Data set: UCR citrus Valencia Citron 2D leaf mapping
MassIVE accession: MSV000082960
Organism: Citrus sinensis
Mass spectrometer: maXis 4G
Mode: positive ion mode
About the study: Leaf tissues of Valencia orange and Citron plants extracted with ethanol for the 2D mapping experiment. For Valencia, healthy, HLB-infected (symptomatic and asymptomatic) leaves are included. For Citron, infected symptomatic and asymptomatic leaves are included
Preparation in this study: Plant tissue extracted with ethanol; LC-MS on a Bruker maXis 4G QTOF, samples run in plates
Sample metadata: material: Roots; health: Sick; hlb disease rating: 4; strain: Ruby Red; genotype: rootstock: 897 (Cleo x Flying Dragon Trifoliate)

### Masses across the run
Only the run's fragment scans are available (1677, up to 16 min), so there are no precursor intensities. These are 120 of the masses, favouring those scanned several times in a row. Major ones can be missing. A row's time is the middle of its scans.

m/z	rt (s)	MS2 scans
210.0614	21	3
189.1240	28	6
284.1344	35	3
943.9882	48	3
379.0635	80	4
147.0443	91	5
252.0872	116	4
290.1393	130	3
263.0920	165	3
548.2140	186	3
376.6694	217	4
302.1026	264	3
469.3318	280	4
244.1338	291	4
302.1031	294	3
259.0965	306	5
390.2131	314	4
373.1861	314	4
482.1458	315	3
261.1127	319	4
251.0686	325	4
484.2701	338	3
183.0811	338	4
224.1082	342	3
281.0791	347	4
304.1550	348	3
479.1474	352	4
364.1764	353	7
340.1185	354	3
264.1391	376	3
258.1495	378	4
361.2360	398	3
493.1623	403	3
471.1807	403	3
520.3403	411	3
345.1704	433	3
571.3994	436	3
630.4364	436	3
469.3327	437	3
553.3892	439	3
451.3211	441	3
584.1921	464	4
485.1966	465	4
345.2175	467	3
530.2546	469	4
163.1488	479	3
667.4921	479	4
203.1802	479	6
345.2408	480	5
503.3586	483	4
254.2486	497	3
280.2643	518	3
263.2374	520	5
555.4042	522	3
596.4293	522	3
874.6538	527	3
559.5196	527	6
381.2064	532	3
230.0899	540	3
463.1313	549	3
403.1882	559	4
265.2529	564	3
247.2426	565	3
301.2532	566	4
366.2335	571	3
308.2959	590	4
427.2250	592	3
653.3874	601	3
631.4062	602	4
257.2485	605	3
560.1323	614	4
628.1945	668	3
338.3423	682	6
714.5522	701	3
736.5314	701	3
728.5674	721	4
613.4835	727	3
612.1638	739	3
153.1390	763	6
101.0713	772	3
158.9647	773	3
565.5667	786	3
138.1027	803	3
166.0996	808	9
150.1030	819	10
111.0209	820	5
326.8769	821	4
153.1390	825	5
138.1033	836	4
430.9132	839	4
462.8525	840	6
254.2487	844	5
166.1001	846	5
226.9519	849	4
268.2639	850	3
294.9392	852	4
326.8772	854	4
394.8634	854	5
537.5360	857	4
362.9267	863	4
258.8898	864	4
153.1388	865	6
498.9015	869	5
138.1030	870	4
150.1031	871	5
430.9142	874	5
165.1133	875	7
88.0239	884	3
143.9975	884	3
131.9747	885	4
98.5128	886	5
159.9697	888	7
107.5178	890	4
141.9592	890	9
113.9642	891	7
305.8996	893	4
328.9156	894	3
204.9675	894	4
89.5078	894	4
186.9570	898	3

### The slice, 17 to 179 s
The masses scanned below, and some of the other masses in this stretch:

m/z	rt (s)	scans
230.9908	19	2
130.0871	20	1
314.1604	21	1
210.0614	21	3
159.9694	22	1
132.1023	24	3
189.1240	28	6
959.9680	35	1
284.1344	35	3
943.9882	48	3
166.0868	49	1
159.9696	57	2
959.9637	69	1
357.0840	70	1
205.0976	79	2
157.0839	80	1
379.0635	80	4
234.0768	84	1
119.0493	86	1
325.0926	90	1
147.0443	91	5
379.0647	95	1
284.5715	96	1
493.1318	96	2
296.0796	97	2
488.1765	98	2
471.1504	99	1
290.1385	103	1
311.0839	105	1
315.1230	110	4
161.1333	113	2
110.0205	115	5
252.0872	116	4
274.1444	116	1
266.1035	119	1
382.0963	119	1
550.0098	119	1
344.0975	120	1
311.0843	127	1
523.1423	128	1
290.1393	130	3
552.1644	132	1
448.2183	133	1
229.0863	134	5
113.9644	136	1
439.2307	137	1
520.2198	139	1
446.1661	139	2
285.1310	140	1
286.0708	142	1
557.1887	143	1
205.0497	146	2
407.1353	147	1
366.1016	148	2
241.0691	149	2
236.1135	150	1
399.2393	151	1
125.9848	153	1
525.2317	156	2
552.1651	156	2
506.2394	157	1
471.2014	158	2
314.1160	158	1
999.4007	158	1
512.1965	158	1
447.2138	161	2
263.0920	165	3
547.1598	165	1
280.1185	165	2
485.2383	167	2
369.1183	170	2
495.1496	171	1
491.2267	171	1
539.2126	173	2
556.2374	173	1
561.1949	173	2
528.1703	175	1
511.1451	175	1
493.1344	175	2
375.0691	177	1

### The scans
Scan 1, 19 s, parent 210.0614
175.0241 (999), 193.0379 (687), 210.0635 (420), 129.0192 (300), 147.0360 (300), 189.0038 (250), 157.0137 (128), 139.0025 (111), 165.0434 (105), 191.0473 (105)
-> Ion formula C6H12NO7+; adduct and structure open. Confidence 0.95.
Peak formulas, by exact mass:
  129.0192: C5H5O4+
  157.0137: C6H5O5+ (loss of 2 H2O + NH3)
  175.0241: C6H7O6+ (loss of H2O + NH3)

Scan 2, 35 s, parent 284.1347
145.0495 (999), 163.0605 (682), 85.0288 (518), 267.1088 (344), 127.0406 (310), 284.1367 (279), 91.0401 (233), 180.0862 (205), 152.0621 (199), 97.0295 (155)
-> Ion formula C10H22NO8+; adduct and structure open. Confidence 0.99.
Peak formulas, by exact mass:
  85.0288: C4H5O2+
  91.0401: C3H7O3+ (loss of C7H15NO5)
  97.0295: C5H5O2+
  145.0495: C6H9O4+
  163.0605: C6H11O5+ (loss of C4H11NO3)
  180.0862: C6H14NO5+ (loss of C4H8O3)
  267.1088: C10H19O8+ (loss of NH3)
  284.1367: C10H22NO8+ (precursor)

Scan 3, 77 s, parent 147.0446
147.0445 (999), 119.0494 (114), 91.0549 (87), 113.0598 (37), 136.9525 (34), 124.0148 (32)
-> Ion formula C9H7O2+; adduct and structure open. Confidence 1.00.
Peak formulas, by exact mass:
  91.0549: C7H7+ (loss of C2O2)
  119.0494: C8H7O+ (loss of CO)
  147.0445: C9H7O2+ (precursor)

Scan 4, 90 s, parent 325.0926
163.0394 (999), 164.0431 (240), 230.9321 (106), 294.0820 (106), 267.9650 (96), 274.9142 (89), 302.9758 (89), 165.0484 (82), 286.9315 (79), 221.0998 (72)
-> Ion C15H17O8+, likely [M+H]+ of C15H16O8; structure open. This scan alone may not settle the call. Confidence 0.74.
Peak formulas, by exact mass:
  163.0394: C9H7O3+ (loss of C6H10O5)

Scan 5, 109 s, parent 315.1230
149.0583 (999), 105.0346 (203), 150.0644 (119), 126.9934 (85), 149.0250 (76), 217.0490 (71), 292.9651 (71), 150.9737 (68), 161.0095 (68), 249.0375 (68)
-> Ion C18H19O5+, likely [M+H]+ of C18H18O5; structure open. This scan alone may not settle the call. Confidence 0.76.
Ranked candidates for C18H18O5 [M+H]+:
  Diethylene glycol dibenzoate, O=C(OCCOCCOC(=O)c1ccccc1)c1ccccc1 0.22
  something else 0.78
Peak formulas, by exact mass:
  105.0346: C7H5O+
  149.0583: C9H9O2+ (loss of C9H10O3)
  217.0490: C12H9O4+ (loss of C6H10O)

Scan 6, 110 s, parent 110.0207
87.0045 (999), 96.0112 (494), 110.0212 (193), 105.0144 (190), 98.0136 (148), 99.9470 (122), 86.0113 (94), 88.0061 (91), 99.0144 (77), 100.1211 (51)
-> Likely inorganic or metal-containing ion. This scan alone may not settle the call. Confidence 0.90.

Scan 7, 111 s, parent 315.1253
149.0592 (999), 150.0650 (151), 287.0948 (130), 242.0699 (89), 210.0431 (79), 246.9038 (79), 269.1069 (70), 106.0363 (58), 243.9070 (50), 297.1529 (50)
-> Ion C18H19O5+, likely [M+H]+ of C18H18O5; structure open. This scan alone may not settle the call. Confidence 0.75.
Ranked candidates for C18H18O5 [M+H]+:
  Diethylene glycol dibenzoate, O=C(OCCOCCOC(=O)c1ccccc1)c1ccccc1 0.22
  something else 0.78
Peak formulas, by exact mass:
  149.0592: C9H9O2+ (loss of C9H10O3)

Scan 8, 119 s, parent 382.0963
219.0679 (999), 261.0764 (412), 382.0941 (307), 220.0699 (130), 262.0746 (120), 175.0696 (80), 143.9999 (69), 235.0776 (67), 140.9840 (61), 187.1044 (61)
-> Ion C17H20NO7S+, likely [M+H]+ of C17H19NO7S; structure open. Confidence 0.73.
Peak formulas, by exact mass:
  140.9840: C2H5O5S+
  219.0679: C9H15O4S+ (loss of C8H5NO3)
  235.0776: C13H15O2S+ (loss of C4H5NO5)
  262.0746: C10H16NO5S+ (loss of C7H4O2)
  382.0941: C17H20NO7S+ (precursor)

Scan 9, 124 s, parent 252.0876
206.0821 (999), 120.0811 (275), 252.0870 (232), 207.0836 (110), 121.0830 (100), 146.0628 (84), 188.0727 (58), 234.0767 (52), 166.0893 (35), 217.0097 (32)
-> Tentatively n-carboxyacetyl-d-phenylalanine, O=C(O)CC(=O)NC(Cc1ccccc1)C(=O)O (C12H13NO5, [M+H]+). Confidence 0.51. Class: Carboxylic acids and derivatives. This scan alone may not settle the call.
Ranked candidates for C12H13NO5 [M+H]+:
  n-carboxyacetyl-d-phenylalanine, O=C(O)CC(=O)NC(Cc1ccccc1)C(=O)O 0.51
  something else 0.49
Peak formulas, by exact mass:
  120.0811: C8H10N+ (loss of C4H4O5)
  206.0821: C11H12NO3+ (loss of CH2O2)
  234.0767: C12H12NO4+ (loss of H2O)
  252.0870: C12H14NO5+ (precursor)

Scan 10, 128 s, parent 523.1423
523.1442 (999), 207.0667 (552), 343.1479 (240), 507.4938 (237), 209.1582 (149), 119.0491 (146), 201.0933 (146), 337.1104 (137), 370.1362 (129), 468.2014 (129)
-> Ion formula C22H28NaO13+; adduct and structure open. This scan alone may not settle the call.

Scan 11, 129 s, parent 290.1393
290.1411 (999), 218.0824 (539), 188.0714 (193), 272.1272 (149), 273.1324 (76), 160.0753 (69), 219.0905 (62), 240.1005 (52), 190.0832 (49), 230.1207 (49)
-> Ion C16H20NO4+, likely [M+H]+ of C16H19NO4; structure open. Confidence 0.84. Class: Quinolines and derivatives.
Ranked candidates for C16H19NO4 [M+H]+:
  Balfourodine, COc1cccc2c(=O)c3c(n(C)c12)OC(C(C)(C)O)C3 0.12
  COc1cccc2c3c(c(=O)n(C)c12)CC(C(C)(C)O)O3 0.12
  COc1c2c(nc3c(OC)cccc13)OC(C)(C)C(O)C2 0.07
  COc1c2c(nc3c(OC)cccc13)OC(C(C)(C)O)C2 0.04
  something else 0.65
Peak formulas, by exact mass:
  160.0753: C10H10NO+ (loss of C6H10O3)
  188.0714: C11H10NO2+ (loss of C5H10O2)
  218.0824: C12H12NO3+ (loss of C4H8O)
  240.1005: C15H14NO2+
  272.1272: C16H18NO3+ (loss of H2O)
  290.1411: C16H20NO4+ (precursor)

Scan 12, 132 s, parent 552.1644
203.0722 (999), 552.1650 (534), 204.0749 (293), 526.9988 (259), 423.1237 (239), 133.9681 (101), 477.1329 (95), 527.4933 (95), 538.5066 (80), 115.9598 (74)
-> Ion C24H30N3O10S+, likely [M+H]+ of C24H29N3O10S; structure open. This scan alone may not settle the call. Confidence 0.83.
Ranked candidates for C24H29N3O10S [M+H]+:
  CC1(C)Oc2ccc3ccc(=O)oc3c2C(SCC(NC(=O)CCC(N)C(=O)O)C(=O)NCC(=O)O)C1O (in silico) 0.13
  something else 0.87
Peak formulas, by exact mass:
  423.1237: C19H23N2O7S+ (loss of C5H7NO3)
  477.1329: C22H25N2O8S+ (loss of C2H5NO2)
  552.1650: C24H30N3O10S+ (precursor)

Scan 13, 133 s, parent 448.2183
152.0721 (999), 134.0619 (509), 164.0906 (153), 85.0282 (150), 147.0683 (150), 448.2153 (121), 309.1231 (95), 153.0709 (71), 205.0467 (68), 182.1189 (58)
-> Ion formula C20H34NO10+; adduct and structure open. This scan alone may not settle the call.

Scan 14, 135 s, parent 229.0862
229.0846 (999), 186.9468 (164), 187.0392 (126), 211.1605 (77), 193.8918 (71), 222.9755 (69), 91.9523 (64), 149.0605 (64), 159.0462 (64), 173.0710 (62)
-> Ion formula C14H13O3+; adduct and structure open. This scan alone may not settle the call.

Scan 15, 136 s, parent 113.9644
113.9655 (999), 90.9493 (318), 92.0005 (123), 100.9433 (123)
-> Likely inorganic or metal-containing ion. Confidence 0.80.

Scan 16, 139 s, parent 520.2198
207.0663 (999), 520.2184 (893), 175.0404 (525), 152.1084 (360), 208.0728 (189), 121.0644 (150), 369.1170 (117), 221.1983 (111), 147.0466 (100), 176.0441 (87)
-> Ion formula C26H34NO10+; adduct and structure open. Confidence 0.96. Class: Cinnamic acids and derivatives. This scan alone may not settle the call.
Peak formulas, by exact mass:
  121.0644: C8H9O+
  175.0404: C10H7O3+
  207.0663: C11H11O4+
  369.1170: C17H21O9+ (loss of C9H13NO)
  520.2184: C26H34NO10+ (precursor)

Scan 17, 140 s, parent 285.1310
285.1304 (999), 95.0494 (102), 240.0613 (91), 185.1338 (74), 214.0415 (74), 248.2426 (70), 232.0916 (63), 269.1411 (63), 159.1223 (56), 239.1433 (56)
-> Tentative composition C14H21O6+. Another ion of the same compound would help confirm this.

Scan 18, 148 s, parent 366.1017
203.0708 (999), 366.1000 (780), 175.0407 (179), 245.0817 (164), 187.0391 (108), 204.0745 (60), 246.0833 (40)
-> Ion formula C17H20NO6S+; adduct and structure open. Confidence 0.98. Class: Coumarins and derivatives.
Peak formulas, by exact mass:
  175.0407: C7H11O3S+ (loss of C10H9NO3)
  187.0391: C11H7O3+ (loss of C6H13NO3S)
  203.0708: C12H11O3+ (loss of C5H9NO3S)
  366.1000: C17H20NO6S+ (precursor)

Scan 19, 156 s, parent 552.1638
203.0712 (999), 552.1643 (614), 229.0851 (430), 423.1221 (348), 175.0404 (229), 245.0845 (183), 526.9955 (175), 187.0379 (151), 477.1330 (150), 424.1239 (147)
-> Ion C24H30N3O10S+, likely [M+H]+ of C24H29N3O10S; structure open. Confidence 0.86.
Ranked candidates for C24H29N3O10S [M+H]+:
  CC1(C)Oc2ccc3ccc(=O)oc3c2C(SCC(NC(=O)CCC(N)C(=O)O)C(=O)NCC(=O)O)C1O (in silico) 0.16
  something else 0.84
Peak formulas, by exact mass:
  203.0712: C12H11O3+
  423.1221: C19H23N2O7S+ (loss of C5H7NO3)
  477.1330: C22H25N2O8S+ (loss of C2H5NO2)
  552.1643: C24H30N3O10S+ (precursor)

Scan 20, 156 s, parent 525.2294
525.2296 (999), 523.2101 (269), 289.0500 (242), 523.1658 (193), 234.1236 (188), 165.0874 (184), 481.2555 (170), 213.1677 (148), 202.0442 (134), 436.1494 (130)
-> Tentative composition C24H38NaO11+. This scan alone may not settle the call.

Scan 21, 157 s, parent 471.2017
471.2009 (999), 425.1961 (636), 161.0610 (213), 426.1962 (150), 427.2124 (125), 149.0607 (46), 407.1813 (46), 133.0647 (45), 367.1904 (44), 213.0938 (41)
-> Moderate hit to Limonin, C1CC2(C)C(c3ccoc3)OC(=O)C3OC32C2(C)C(=O)CC3C(C)(C)OC4CC(=O)OCC43C12; C26H30O8 as [M+H]+. The formula is firmer than the structure. Class: Lipids and lipid-like molecules > Prenol lipids.
Peak formulas, by exact mass:
  133.0647: C9H9O+
  149.0607: C9H9O2+
  161.0610: C10H9O2+
  367.1904: C23H27O4+ (loss of C3H4O4)
  407.1813: C25H27O5+ (loss of CH2O2 + H2O)
  425.1961: C25H29O6+ (loss of CH2O2)
  427.2124: C25H31O6+ (loss of CO2)
  471.2009: C26H31O8+ (precursor)

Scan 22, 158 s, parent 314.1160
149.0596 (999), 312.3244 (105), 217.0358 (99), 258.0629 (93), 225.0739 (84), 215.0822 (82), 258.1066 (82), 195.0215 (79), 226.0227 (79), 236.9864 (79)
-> Candidate ion formulas, none certain: C14H21NO5P+ 0.21.

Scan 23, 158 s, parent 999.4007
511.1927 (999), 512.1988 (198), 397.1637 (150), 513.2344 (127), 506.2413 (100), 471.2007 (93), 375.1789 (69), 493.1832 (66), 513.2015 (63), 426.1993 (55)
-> Tentative composition C52H64NaO18+. Another ion of the same compound would help confirm this. Confidence 0.65.

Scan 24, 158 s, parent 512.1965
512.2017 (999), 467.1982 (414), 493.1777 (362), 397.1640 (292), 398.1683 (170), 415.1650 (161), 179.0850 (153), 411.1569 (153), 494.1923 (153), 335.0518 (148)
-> Likely Norbormide, O=C1NC(=O)C2C3C(C(O)(c4ccccc4)c4ccccn4)=CC(C3=C(c3ccccc3)c3ccccn3)C12 (C33H25N3O3, [M+H]+).

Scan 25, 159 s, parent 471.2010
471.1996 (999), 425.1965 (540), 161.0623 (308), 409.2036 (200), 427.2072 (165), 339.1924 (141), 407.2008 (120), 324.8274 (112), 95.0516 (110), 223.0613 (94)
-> Tentatively Limonin, CC1(C)OC2CC(=O)OCC23C1CC(=O)C1(C)C3CCC2(C)C(c3ccoc3)OC(=O)C3OC321 (C26H30O8, [M+H]+).

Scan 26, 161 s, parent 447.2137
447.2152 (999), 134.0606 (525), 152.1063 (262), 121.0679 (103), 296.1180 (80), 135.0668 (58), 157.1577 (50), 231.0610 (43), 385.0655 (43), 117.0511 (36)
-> Ion C23H31N2O7+, likely [M+H]+ of C23H30N2O7; structure open. Confidence 0.92. Class: Benzene and substituted derivatives. This scan alone may not settle the call.
Ranked candidates for C23H30N2O7 [M+H]+:
  CNCCc1ccc(OC2OC(COC(=O)c3ccccc3NC)C(O)C(O)C2O)cc1 (in silico) 0.16
  something else 0.84
Peak formulas, by exact mass:
  134.0606: C8H8NO+
  152.1063: C9H14NO+
  157.1577: C10H21O+
  231.0610: C8H11N2O6+
  447.2152: C23H31N2O7+ (precursor)

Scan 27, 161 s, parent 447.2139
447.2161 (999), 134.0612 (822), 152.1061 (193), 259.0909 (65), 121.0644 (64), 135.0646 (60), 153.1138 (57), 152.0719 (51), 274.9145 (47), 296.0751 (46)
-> Ion C23H31N2O7+, likely [M+H]+ of C23H30N2O7; structure open. Confidence 0.93. Class: Benzene and substituted derivatives.
Ranked candidates for C23H30N2O7 [M+H]+:
  CNCCc1ccc(OC2OC(COC(=O)c3ccccc3NC)C(O)C(O)C2O)cc1 (in silico) 0.18
  something else 0.82
Peak formulas, by exact mass:
  121.0644: C8H9O+
  134.0612: C8H8NO+
  152.0719: C8H10NO2+
  152.1061: C9H14NO+
  259.0909: C10H15N2O6+ (loss of C13H16O)
  296.0751: C13H14NO7+ (loss of C10H17N)
  447.2161: C23H31N2O7+ (precursor)

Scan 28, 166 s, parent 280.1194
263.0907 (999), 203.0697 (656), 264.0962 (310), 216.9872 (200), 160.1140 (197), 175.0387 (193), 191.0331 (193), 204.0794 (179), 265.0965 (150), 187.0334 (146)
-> Ion C14H18NO5+, likely [M+NH4]+ of C14H14O5; structure open. Confidence 0.94. Class: Coumarins and derivatives.
Ranked candidates for C14H14O5 [M+NH4]+:
  Khellactone, CC1(C)Oc2ccc3ccc(=O)oc3c2C(O)C1O 0.20
  CC1(C)Oc2c(ccc3ccc(=O)oc23)C(O)C1O 0.08
  something else 0.72
Peak formulas, by exact mass:
  175.0387: C10H7O3+ (loss of C4H11NO2)
  191.0331: C10H7O4+ (loss of C4H11NO)
  203.0697: C12H11O3+ (loss of C2H7NO2)
  263.0907: C14H15O5+ (loss of NH3)

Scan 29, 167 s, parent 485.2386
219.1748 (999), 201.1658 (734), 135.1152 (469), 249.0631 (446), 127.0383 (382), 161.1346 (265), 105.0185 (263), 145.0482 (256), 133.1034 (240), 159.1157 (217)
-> Ion formula C24H37O10+; adduct and structure open. Confidence 0.99. Class: Prenol lipids.
Peak formulas, by exact mass:
  105.0185: C3H5O4+
  127.0383: C6H7O3+
  135.1152: C10H15+
  145.0482: C6H9O4+
  159.1157: C12H15+
  219.1748: C15H23O+

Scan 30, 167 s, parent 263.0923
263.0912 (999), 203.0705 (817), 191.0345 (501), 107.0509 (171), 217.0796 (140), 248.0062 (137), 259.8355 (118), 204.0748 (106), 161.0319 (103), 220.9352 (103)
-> Elutes with scan 28, and the two masses fit one molecule, C14H14O5, as [M+NH4]+ there and [M+H]+ here. The ion is then C14H15O5+.
Ranked candidates for C14H14O5 [M+H]+:
  Khellactone, CC1(C)Oc2ccc3ccc(=O)oc3c2C(O)C1O 0.43
  CC1(C)Oc2ccc3c(=O)ccoc3c2C(O)C1O 0.04
  something else 0.53
Peak formulas, by exact mass:
  191.0345: C10H7O4+ (loss of C4H8O)
  203.0705: C12H11O3+ (loss of C2H4O2)
  263.0912: C14H15O5+ (precursor)

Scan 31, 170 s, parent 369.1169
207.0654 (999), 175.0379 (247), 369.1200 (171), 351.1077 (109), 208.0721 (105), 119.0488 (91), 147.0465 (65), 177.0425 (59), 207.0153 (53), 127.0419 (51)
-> Ion C17H21O9+, likely [M+H]+ of C17H20O9; structure open. Confidence 0.84.
Peak formulas, by exact mass:
  119.0488: C8H7O+
  175.0379: C10H7O3+ (loss of C7H14O6)
  207.0654: C11H11O4+ (loss of C6H10O5)
  351.1077: C17H19O8+ (loss of H2O)
  369.1200: C17H21O9+ (precursor)

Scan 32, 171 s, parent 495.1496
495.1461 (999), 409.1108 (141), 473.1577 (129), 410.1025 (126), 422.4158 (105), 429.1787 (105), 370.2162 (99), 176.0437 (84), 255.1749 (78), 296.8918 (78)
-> Ion formula C21H28NaO12+; adduct and structure open. This scan alone may not settle the call.

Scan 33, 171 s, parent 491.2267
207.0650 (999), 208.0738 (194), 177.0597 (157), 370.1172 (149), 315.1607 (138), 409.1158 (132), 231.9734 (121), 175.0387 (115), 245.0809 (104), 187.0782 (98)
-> Ion C26H35O9+, likely [M+H]+ of C26H34O9; structure open. This scan alone may not settle the call. Confidence 0.89.
Ranked candidates for C26H34O9 [M+H]+:
  Deacetylnomilinic acid, CC(C)(O)C1CC(=O)C2(C)C(CCC3(C)C(c4ccoc4)OC(=O)C4OC432)C1(C)C(O)CC(=O)O 0.12
  something else 0.88
Peak formulas, by exact mass:
  175.0387: C10H7O3+
  207.0650: C11H11O4+
  245.0809: C14H13O4+
  315.1607: C19H23O4+ (loss of C7H12O5)

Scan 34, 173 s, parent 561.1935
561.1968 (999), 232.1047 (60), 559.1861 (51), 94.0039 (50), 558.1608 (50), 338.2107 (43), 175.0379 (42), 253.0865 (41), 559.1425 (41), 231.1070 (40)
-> Ion formula C26H34NaO12+; adduct and structure open. This scan alone may not settle the call.

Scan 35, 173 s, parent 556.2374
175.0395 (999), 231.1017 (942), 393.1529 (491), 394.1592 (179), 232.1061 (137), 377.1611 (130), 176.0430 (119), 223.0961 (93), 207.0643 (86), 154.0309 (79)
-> Ion C26H38NO12+, likely [M+NH4]+ of C26H34O12; structure open. Confidence 0.89.
Ranked candidates for C26H34O12 [M+NH4]+:
  CC(C)=CCc1c(OC2OC(COC3OC(C)C(O)C(O)C3O)C(O)C(O)C2O)ccc2ccc(=O)oc12 (in silico) 0.15
  CC(C)=CCc1cc2ccc(=O)oc2cc1OC1OC(COC2OC(C)C(O)C(O)C2O)C(O)C(O)C1O (in silico) 0.05
  something else 0.80
Peak formulas, by exact mass:
  175.0395: C10H7O3+
  207.0643: C11H11O4+
  223.0961: C12H15O4+
  231.1017: C14H15O3+
  377.1611: C20H25O7+ (loss of C6H13NO5)
  393.1529: C20H25O8+ (loss of C6H13NO4)

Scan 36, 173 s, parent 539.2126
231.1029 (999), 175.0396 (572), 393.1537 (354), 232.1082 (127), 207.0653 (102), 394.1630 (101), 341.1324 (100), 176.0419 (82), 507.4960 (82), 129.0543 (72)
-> Comes out with scan 35, and together they fit one molecule, C26H34O12, as [M+NH4]+ there and [M+H]+ here. That would make the ion C26H35O12+.
Ranked candidates for C26H34O12 [M+H]+:
  CC(C)=CCc1c(OC2OC(COC3OC(C)C(O)C(O)C3O)C(O)C(O)C2O)ccc2ccc(=O)oc12 (in silico) 0.18
  something else 0.82
Peak formulas, by exact mass:
  129.0543: C6H9O3+
  175.0396: C10H7O3+
  207.0653: C11H11O4+
  231.1029: C14H15O3+
  393.1537: C20H25O8+ (loss of C6H10O4)

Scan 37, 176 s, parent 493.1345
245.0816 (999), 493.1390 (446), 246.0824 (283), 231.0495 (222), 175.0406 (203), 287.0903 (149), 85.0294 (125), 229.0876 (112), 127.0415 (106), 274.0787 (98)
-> Ion formula C23H25O12+; adduct and structure open. Confidence 0.99. Class: Coumarins and derivatives.
Peak formulas, by exact mass:
  85.0294: C4H5O2+
  229.0876: C14H13O3+
  231.0495: C9H11O7+
  245.0816: C14H13O4+
  287.0903: C16H15O5+
  493.1390: C23H25O12+ (precursor)

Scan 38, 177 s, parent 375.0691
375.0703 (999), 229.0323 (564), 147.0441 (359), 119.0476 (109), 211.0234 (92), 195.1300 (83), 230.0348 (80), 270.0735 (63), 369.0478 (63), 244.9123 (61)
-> Tentative composition C16H16NaO9+. Confidence 0.58.
Ranked candidates for C16H16O9 [M+Na]+:
  COC(=O)CC(C(=O)O)C(OC(=O)C=Cc1ccc(O)cc1)C(=O)O 0.18
  CC(=O)OC(CC(=O)O)C(OC(=O)C=Cc1ccc(O)cc1)C(=O)O (in silico) 0.03
  something else 0.79
Peak formulas, by exact mass:
  147.0441: C9H7O2+
  211.0234: C9H7O6+ (loss of C7H9NaO3)
  375.0703: C16H16NaO9+ (precursor)

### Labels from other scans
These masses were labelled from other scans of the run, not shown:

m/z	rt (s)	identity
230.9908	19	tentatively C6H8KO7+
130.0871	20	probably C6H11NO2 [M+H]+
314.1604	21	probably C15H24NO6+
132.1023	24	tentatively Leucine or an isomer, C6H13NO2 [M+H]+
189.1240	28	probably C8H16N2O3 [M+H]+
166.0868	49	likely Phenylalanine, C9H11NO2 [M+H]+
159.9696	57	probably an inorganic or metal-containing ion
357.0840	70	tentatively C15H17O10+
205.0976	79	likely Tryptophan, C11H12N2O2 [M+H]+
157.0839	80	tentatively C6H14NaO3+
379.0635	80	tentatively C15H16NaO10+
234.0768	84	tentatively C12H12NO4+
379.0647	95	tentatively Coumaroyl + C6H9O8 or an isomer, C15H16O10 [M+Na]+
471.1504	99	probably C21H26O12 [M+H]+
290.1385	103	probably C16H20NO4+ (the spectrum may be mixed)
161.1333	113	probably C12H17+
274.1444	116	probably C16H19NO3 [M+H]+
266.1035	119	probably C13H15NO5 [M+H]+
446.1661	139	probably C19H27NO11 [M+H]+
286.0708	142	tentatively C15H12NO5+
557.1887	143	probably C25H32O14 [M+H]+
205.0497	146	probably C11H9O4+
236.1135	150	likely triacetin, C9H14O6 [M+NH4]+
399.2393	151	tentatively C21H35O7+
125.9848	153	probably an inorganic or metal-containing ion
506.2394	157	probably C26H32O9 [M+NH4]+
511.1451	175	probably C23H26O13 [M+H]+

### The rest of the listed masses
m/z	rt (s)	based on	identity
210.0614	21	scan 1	C6H12NO7+
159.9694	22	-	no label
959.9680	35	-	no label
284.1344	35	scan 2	C10H22NO8+
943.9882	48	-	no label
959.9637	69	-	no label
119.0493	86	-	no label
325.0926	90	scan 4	probably C15H16O8 [M+H]+
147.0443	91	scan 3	C9H7O2+
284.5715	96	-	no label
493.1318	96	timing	probably [M+Na]+ of the molecule that gives 471.1504 (C21H26O12)
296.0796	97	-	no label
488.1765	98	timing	probably [M+NH4]+ of the molecule that gives 471.1504 (C21H26O12)
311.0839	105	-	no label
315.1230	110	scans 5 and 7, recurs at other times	probably C18H18O5 [M+H]+ (perhaps background, or a peak's tail)
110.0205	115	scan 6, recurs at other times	probably an inorganic or metal-containing ion (perhaps background, or a peak's tail)
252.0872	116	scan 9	tentatively n-carboxyacetyl-d-phenylalanine, C12H13NO5 [M+H]+
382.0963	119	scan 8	probably C17H19NO7S [M+H]+
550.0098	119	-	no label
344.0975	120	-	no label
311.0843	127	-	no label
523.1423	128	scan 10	probably C22H28NaO13+
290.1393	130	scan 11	probably C16H19NO4 [M+H]+
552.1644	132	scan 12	probably C24H29N3O10S [M+H]+
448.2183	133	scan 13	probably C20H34NO10+
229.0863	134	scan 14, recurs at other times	probably C14H13O3+ (perhaps background, or a peak's tail)
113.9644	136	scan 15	probably an inorganic or metal-containing ion
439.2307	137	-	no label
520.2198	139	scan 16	probably C26H34NO10+
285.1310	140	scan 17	tentatively C14H21O6+
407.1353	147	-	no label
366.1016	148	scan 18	C17H20NO6S+
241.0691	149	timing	probably [M+Na]+ of the molecule that gives 236.1135 (likely triacetin)
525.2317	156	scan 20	tentatively C24H38NaO11+
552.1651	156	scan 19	probably C24H29N3O10S [M+H]+
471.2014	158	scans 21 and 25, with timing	tentatively Limonin or an isomer, C26H30O8 [M+H]+, though it may just be [M+H-H2O]+ of the molecule that gives 506.2394 (C26H32O9)
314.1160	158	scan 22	no label
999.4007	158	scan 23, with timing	probably [2M+Na]+ of the molecule that gives 506.2394 (C26H32O9)
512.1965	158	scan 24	likely Norbormide, C33H25N3O3 [M+H]+
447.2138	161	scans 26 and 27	probably C23H30N2O7 [M+H]+
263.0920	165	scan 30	probably C14H14O5 [M+H]+
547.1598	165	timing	probably [2M+Na]+ of the molecule that gives 263.0920 (C14H14O5)
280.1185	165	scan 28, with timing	probably [M+NH4]+ of the molecule that gives 263.0920 (C14H14O5)
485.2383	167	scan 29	C24H37O10+
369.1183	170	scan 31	probably C17H20O9 [M+H]+
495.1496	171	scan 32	probably C21H28NaO12+
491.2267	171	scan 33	probably C26H34O9 [M+H]+
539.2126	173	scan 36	probably C26H34O12 [M+H]+
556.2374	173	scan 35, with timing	probably [M+NH4]+ of the molecule that gives 539.2126 (C26H34O12)
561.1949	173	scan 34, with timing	probably [M+Na]+ of the molecule that gives 539.2126 (C26H34O12)
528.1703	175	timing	probably [M+NH4]+ of the molecule that gives 511.1451 (C23H26O13)
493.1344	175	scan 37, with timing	probably [M+H-H2O]+ of the molecule that gives 511.1451 (C23H26O13)
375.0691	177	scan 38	tentatively C16H16NaO9+

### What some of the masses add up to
- At 99 s, 3 masses probably come from one molecule, C21H26O12: 471.1504 [M+H]+, 493.1318 [M+Na]+ and 488.1765 [M+NH4]+.
- At 150 s, 2 masses probably come from one molecule, likely triacetin (C9H14O6): 236.1135 [M+NH4]+ and 241.0691 [M+Na]+.
- At 157 s, 2 masses probably come from one molecule, C26H32O9: 506.2394 [M+NH4]+ and 999.4007 [2M+Na]+.
- At 165 s, 3 masses probably come from one molecule, C14H14O5: 263.0920 [M+H]+, 280.1185 [M+NH4]+ and 547.1598 [2M+Na]+.
- At 173 s, 3 masses probably come from one molecule, C26H34O12: 539.2126 [M+H]+, 561.1949 [M+Na]+ and 556.2374 [M+NH4]+.
- At 175 s, 3 masses probably come from one molecule, C23H26O13: 511.1451 [M+H]+, 528.1703 [M+NH4]+ and 493.1344 [M+H-H2O]+.